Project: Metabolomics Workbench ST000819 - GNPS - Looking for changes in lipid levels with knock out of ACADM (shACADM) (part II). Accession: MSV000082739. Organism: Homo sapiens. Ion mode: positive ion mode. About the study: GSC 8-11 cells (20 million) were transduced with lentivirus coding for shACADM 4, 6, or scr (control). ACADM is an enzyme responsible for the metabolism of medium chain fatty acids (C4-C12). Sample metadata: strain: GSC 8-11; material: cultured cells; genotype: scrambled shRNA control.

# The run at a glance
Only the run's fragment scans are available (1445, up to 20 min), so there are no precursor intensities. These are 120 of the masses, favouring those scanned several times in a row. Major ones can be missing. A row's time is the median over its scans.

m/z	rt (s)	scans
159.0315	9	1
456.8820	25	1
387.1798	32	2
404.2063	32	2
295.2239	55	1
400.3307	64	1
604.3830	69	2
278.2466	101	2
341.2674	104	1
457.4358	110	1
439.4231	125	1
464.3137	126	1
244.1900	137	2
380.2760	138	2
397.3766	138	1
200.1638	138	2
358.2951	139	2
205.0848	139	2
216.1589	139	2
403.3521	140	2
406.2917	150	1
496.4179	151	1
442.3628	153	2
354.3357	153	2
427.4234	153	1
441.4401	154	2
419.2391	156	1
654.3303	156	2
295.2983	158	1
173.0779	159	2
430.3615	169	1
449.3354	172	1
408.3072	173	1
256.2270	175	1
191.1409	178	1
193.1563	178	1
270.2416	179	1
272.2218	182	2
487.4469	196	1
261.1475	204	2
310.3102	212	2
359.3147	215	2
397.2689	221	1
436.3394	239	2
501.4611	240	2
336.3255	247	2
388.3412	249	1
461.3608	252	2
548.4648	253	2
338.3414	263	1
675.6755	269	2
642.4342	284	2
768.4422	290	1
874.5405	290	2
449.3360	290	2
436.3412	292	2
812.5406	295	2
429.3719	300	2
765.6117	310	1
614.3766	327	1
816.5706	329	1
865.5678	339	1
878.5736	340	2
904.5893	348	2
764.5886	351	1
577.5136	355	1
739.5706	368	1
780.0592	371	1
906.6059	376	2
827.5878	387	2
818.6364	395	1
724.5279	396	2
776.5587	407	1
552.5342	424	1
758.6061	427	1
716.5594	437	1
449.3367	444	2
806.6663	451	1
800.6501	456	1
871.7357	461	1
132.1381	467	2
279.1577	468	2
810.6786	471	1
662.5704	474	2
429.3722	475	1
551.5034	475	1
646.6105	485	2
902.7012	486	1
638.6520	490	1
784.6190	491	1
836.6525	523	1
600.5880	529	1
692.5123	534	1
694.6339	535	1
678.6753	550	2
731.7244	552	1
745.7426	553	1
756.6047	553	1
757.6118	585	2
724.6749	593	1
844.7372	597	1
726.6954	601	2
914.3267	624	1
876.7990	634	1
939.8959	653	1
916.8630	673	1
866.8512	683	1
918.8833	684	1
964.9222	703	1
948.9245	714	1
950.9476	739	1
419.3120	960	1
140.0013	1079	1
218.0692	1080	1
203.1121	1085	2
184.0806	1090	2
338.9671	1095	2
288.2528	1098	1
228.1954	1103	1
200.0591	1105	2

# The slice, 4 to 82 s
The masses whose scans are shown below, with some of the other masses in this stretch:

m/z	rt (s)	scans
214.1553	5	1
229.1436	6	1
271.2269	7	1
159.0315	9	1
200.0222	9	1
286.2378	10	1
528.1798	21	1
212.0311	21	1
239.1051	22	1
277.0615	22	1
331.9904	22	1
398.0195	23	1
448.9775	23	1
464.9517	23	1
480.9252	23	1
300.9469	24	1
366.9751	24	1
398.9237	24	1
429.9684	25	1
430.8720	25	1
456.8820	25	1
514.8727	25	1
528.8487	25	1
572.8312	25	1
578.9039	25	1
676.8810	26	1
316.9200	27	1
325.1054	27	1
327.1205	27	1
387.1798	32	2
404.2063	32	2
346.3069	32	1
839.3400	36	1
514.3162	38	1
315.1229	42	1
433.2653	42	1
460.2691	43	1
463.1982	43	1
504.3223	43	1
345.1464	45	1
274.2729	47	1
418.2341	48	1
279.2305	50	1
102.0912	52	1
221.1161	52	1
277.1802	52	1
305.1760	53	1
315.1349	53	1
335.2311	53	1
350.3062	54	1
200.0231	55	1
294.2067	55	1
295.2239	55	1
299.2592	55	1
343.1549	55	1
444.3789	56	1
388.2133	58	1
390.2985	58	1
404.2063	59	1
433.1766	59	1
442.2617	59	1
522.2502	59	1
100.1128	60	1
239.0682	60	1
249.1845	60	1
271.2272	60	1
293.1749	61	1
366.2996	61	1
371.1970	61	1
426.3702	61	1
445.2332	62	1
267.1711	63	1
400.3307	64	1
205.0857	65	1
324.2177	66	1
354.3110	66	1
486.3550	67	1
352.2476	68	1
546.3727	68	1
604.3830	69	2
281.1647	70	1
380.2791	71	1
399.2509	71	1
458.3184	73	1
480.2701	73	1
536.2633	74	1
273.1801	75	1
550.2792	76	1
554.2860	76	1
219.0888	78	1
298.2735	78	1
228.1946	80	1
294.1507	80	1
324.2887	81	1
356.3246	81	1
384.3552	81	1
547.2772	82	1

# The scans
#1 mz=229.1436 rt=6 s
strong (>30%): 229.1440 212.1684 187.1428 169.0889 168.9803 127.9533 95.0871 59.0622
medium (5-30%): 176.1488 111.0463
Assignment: Ion formula probably C12H21O4+. This spectrum alone may not be enough to confirm it. Some main peaks are unassigned, so the spectrum may be mixed.

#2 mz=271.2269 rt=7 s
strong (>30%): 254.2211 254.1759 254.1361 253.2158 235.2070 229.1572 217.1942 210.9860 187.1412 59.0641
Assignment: Ion formula probably C16H31O3+.

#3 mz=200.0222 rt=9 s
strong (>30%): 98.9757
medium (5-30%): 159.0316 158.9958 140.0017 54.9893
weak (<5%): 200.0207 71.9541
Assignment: Probably not a sample metabolite as such: calcium adduct ion, CaC6H10NO4+.

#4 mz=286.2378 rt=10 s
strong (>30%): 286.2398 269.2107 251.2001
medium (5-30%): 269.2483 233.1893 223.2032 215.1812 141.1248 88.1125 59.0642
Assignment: Ion formula probably C16H32NO3+.
Assigned peaks:
- 88.1125 C5H14N+ (loss of C11H18O3)
- 233.1893 C16H25O+ (loss of 2 H2O + NH3)
- 251.2001 C16H27O2+ (loss of H2O + NH3)
- 269.2107 C16H29O3+ (loss of NH3)
- 286.2398 C16H32NO3+ precursor

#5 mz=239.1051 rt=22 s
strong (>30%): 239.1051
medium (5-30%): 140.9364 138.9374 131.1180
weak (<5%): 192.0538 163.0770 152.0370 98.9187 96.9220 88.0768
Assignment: Ion formula C8H19N2O4S+; adduct and structure open.

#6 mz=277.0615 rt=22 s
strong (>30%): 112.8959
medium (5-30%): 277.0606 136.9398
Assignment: Ion formula C8H18KN2O4S+; adduct and structure open. Another ion of the same compound would help confirm this. Some main peaks are unassigned, so the spectrum may be mixed.

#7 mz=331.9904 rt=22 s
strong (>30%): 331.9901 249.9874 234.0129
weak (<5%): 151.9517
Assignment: Precursor loses H3PO4 to 234.0129. Tentative formulas, best first: C5H13NNaO10P2+ 0.24. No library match.

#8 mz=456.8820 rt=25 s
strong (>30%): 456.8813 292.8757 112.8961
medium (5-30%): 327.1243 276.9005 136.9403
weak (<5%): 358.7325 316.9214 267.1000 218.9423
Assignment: Likely inorganic or metal-containing ion.

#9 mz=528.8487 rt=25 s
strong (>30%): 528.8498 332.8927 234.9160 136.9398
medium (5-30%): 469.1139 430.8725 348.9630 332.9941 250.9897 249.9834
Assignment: Likely inorganic or metal-containing ion.

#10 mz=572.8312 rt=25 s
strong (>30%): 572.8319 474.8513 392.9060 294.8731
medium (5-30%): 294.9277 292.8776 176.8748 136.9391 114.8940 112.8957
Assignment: Likely inorganic or metal-containing ion.

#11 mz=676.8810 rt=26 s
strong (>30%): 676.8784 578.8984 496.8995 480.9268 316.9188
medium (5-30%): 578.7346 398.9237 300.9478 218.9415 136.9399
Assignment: Likely inorganic or metal-containing ion.

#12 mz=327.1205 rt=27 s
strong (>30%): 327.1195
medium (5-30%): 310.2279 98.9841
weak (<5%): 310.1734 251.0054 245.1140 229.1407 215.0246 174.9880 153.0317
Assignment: No confident formula. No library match.

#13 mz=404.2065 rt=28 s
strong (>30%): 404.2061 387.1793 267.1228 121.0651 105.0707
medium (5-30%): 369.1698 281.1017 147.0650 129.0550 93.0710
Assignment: C22H30NO6+; most likely C22H26O6 as [M+NH4]+. No structure assigned.
Assigned peaks:
- 105.0707 C8H9+
- 121.0651 C8H9O+
- 129.0550 C6H9O3+
- 147.0650 C6H11O4+
- 267.1228 C14H19O5+ (loss of C8H11NO)
- 281.1017 C14H17O6+ (loss of C8H13N)
- 369.1698 C22H25O5+ (loss of H2O + NH3)
- 387.1793 C22H27O6+ (loss of NH3)
- 404.2061 C22H30NO6+ precursor
Structure candidates for C22H26O6 [M+NH4]+, most likely first:
- 47% Cc1ccc(C2OC3COC(c4ccc(C)cc4)OC3C(C(O)CO)O2)cc1
- 6% Cc1cccc(C2OC3COC(c4cccc(C)c4)OC3C(C(O)CO)O2)c1
- 5% Cc1ccccc1C1OC2COC(c3ccccc3C)OC2C(C(O)CO)O1
- 4% Cc1ccc(C2OCC(C3OC(c4ccc(C)cc4)OC3C(O)CO)O2)cc1
- 38% something else

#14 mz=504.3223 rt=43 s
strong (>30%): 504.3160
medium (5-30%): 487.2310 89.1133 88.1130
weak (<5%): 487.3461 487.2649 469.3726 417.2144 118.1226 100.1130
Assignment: By mass alone: 118.1226 C6H16NO+, 100.1130 C6H14N+, 88.1130 C5H14N+. No confident formula. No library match.

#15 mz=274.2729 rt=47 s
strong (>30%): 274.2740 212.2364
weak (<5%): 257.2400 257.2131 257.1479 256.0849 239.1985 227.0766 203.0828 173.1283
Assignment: Ion formula probably C16H36NO2+. This scan alone may not settle the call.
Assigned peaks:
- 212.2364 C14H30N+ (loss of C2H6O2)
- 274.2740 C16H36NO2+ precursor

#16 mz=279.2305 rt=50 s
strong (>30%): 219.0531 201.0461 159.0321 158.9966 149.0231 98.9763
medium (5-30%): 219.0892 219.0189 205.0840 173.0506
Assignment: Ion formula probably C18H31O2+. Possibly formed in the source. Some main peaks are unassigned, so the spectrum may be mixed.

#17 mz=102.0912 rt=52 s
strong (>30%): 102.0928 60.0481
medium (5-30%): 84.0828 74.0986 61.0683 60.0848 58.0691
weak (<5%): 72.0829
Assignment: Ion formula probably C5H12NO+.

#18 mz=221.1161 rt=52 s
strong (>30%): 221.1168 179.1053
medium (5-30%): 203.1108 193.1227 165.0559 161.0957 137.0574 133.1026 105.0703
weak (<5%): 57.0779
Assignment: Ion formula probably C13H17O3+. Possibly formed in the source.

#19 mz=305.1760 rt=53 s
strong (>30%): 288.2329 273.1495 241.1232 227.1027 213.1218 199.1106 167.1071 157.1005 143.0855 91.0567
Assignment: Ion formula probably C18H25O4+. This scan alone may not settle the call.

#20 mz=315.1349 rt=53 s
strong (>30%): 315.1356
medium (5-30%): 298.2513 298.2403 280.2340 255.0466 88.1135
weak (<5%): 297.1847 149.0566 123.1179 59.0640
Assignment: Ion formula C17H24KO3+; adduct and structure open. Another ion of the same compound would help confirm this.

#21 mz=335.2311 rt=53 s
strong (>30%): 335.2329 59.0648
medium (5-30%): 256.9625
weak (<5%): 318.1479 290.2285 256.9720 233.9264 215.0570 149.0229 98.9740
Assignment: Ion formula probably C19H31N2O3+. Another ion of the same compound would help confirm this.

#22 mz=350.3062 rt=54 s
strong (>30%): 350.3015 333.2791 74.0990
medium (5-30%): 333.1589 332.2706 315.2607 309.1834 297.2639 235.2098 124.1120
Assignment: Precursor loses NH3 to 333.2791. By mass alone: 124.1120 C8H14N+. No confident formula. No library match.

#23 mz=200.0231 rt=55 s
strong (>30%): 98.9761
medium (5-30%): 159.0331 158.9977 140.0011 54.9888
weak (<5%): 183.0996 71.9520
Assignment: Probably not a sample metabolite as such: calcium adduct ion, CaC6H10NO4+.

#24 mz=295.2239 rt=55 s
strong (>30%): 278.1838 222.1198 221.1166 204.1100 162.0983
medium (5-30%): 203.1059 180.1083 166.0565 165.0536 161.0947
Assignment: Ion formula probably C18H31O3+. This scan alone may not settle the call. Some main peaks are unassigned, so the spectrum may be mixed.

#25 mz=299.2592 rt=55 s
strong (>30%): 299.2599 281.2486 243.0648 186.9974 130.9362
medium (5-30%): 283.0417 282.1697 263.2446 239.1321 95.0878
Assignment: C18H35O3+; most likely C18H34O3 as [M+H]+. No structure assigned.

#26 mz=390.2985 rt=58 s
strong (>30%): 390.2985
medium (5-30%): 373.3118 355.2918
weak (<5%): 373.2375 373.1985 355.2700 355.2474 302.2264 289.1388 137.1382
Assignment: Ion formula probably C24H40NO3+.

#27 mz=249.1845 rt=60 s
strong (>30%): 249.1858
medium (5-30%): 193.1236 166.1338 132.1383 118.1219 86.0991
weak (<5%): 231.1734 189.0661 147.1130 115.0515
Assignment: Ion formula probably C16H25O2+.

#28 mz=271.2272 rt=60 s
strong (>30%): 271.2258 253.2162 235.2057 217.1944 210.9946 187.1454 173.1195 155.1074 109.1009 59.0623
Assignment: Precursor loses H2O to 253.2162, 2 H2O to 235.2057. By mass alone: 155.1074 C9H15O2+, 109.1009 C8H13+. No confident formula. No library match.

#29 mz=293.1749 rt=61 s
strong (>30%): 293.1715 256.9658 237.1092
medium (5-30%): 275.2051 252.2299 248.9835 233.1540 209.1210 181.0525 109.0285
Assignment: Precursor loses C2H4O2 to 233.1540. No confident formula. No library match.

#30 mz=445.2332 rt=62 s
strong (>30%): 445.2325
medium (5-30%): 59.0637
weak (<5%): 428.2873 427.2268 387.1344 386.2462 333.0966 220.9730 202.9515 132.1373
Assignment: Ion formula C24H33N2O6+; adduct and structure open. Another ion of the same compound would help confirm this.

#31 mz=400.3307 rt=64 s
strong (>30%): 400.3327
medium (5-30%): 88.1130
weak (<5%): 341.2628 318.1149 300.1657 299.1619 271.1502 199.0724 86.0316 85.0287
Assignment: By mass alone: 88.1130 C5H14N+, 85.0287 C4H5O2+. Tentative formulas, best first: C25H42N3O+ 0.09. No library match.

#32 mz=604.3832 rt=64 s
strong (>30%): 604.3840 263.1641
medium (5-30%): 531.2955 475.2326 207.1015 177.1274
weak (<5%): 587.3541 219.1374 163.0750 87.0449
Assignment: Likely Cc1cc(CCC(=O)OCCOCCOCCOC(=O)CCc2cc(C)c(O)c(C(C)(C)C)c2)cc(C(C)(C)C)c1O (C34H50O8, [M+NH4]+). Likely class: Benzene and substituted derivatives.
Assigned peaks:
- 163.0750 C10H11O2+
- 177.1274 C12H17O+ (piece *Cc1cc(C)c(O)c(C(C)(C)C)c1)
- 207.1015 C12H15O3+
- 219.1374 C14H19O2+ (piece *C(=O)CCc1cc(C)c(O)c(C(C)(C)C)c1)
- 263.1641 C16H23O3+ (piece *CCOC(=O)CCc1cc(C)c(O)c(C(C)(C)C)c1)
- 475.2326 C26H35O8+ (loss of C8H19N)
- 531.2955 C30H43O8+ (loss of C4H11N)
- 587.3541 C34H51O8+ (loss of NH3)
- 604.3840 C34H54NO8+ precursor
Structure candidates for C34H50O8 [M+NH4]+, most likely first:
- 81% Cc1cc(CCC(=O)OCCOCCOCCOC(=O)CCc2cc(C)c(O)c(C(C)(C)C)c2)cc(C(C)(C)C)c1O
- 5% Cc1cc(O)c(C(C)(C)C)cc1CCC(=O)OCCOCCOCCOC(=O)CCc1cc(C(C)(C)C)c(O)cc1C
- 14% something else

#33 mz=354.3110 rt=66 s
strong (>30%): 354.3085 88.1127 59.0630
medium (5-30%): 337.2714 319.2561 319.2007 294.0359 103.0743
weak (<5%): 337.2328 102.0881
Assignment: By mass alone: 88.1127 C5H14N+. No confident formula. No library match.

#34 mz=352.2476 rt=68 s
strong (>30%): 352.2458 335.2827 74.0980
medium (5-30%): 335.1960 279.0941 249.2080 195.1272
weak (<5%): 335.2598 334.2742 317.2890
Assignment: Ion formula probably C20H34NO4+. This spectrum alone may not be enough to confirm it. Some main peaks are unassigned, so the spectrum may be mixed.

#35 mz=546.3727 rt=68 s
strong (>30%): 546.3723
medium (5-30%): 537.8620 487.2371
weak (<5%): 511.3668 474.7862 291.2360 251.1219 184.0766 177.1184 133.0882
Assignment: No confident formula. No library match.

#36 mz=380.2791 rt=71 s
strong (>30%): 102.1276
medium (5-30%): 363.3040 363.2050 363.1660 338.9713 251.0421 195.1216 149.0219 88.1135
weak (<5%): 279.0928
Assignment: By mass alone: 102.1276 C6H16N+. Tentative formulas, best first: C22H38NO4+ 0.10. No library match.

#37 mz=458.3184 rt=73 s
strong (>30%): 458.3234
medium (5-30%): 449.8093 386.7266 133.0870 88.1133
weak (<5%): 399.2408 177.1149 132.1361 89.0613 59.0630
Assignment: No confident formula. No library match.

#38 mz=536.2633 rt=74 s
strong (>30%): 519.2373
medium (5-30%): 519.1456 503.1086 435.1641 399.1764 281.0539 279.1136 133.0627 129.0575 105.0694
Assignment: Precursor loses NH3 to 519.2373. By mass alone: 105.0694 C8H9+. Tentative formulas, best first: C23H42N3O9S+ 0.13. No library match.

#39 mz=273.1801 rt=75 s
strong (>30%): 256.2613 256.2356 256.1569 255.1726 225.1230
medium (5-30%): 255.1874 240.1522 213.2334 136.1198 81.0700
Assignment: By mass alone: 81.0700 C6H9+. No confident formula. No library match.

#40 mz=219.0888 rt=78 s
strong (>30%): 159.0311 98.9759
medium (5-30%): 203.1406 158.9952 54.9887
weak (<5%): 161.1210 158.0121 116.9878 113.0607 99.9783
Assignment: Likely metal adduct ion.

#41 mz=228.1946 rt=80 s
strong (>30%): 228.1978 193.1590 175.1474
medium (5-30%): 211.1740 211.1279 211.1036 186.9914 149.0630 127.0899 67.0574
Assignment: No confident formula. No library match.

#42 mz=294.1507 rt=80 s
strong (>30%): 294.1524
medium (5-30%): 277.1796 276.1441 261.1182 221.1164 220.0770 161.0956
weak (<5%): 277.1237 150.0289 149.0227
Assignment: Precursor loses NH3 to 277.1237. No confident formula. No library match.

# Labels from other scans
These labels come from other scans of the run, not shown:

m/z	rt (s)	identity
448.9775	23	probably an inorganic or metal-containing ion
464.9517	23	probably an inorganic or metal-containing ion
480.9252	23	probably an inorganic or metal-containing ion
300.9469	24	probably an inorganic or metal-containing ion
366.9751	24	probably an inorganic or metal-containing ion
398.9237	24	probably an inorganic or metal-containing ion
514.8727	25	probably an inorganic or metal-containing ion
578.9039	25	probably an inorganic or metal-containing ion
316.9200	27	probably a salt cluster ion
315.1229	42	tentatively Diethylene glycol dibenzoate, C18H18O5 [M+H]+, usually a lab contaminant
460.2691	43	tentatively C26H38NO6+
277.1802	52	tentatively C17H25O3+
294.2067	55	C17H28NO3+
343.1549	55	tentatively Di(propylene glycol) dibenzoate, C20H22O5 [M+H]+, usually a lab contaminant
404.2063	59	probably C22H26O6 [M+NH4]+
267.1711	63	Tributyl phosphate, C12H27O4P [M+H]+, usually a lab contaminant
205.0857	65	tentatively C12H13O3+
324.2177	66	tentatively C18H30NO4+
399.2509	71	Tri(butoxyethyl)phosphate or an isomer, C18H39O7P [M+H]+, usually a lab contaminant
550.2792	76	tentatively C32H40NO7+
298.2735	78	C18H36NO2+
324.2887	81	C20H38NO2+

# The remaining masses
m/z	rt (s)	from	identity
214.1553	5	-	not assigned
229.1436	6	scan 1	tentatively C12H21O4+ (the spectrum may be mixed)
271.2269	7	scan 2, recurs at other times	tentatively C16H31O3+ (perhaps background, or a peak's tail)
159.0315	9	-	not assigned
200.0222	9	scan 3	probably a calcium adduct ion
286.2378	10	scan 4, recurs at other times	tentatively C16H32NO3+ (perhaps background, or a peak's tail)
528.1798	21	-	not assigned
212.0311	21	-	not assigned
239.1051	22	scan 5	probably C8H19N2O4S+
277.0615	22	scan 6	probably C8H18KN2O4S+ (the spectrum may be mixed)
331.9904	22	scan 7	not assigned
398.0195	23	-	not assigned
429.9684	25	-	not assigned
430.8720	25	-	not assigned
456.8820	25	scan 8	probably an inorganic or metal-containing ion
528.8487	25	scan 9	probably an inorganic or metal-containing ion
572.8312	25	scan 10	probably an inorganic or metal-containing ion
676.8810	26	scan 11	probably an inorganic or metal-containing ion
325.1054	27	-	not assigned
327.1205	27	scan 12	not assigned
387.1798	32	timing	probably [M+H]+ of the molecule that gives 404.2063 (C22H26O6)
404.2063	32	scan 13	probably C22H26O6 [M+NH4]+
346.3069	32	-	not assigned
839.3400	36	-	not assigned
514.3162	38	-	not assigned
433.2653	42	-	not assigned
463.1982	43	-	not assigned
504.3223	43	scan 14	not assigned
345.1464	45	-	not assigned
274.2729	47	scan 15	tentatively C16H36NO2+
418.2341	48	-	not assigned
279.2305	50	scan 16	tentatively C18H31O2+ (the spectrum may be mixed)
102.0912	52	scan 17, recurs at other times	tentatively C5H12NO+ (perhaps background, or a peak's tail)
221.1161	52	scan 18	tentatively C13H17O3+
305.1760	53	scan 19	tentatively C18H25O4+
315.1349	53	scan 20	probably C17H24KO3+
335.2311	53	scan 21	tentatively C19H31N2O3+
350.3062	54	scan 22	not assigned
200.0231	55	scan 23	probably a calcium adduct ion
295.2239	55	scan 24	tentatively C18H31O3+ (the spectrum may be mixed)
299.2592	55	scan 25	probably C18H34O3 [M+H]+
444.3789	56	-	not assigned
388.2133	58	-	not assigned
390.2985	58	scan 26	tentatively C24H40NO3+
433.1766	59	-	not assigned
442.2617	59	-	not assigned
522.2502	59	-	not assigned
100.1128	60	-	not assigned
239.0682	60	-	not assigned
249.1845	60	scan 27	tentatively C16H25O2+
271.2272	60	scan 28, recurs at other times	not assigned (perhaps background, or a peak's tail)
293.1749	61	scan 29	not assigned
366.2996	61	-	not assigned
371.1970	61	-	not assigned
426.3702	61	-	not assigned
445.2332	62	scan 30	probably C24H33N2O6+
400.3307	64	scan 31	not assigned
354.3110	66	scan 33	not assigned
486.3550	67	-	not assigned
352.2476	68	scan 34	tentatively C20H34NO4+ (the spectrum may be mixed)
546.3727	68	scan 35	not assigned
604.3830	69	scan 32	likely Cc1cc(CCC(=O)OCCOCCOCCOC(=O)CCc2cc(C)c(O)c(C(C)(C)C)c2)cc(C(C)(C)C)c1O, C34H50O8 [M+NH4]+, usually a lab contaminant
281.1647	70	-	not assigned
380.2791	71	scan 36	not assigned
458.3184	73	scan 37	not assigned
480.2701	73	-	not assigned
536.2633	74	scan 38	not assigned
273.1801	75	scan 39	not assigned
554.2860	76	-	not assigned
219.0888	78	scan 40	probably a metal adduct ion
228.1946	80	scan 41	not assigned
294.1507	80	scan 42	not assigned
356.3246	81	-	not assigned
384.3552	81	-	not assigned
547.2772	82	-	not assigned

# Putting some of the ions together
- At 32 s, 2 masses probably come from one molecule, C22H26O6: 404.2063 [M+NH4]+ and 387.1798 [M+H]+.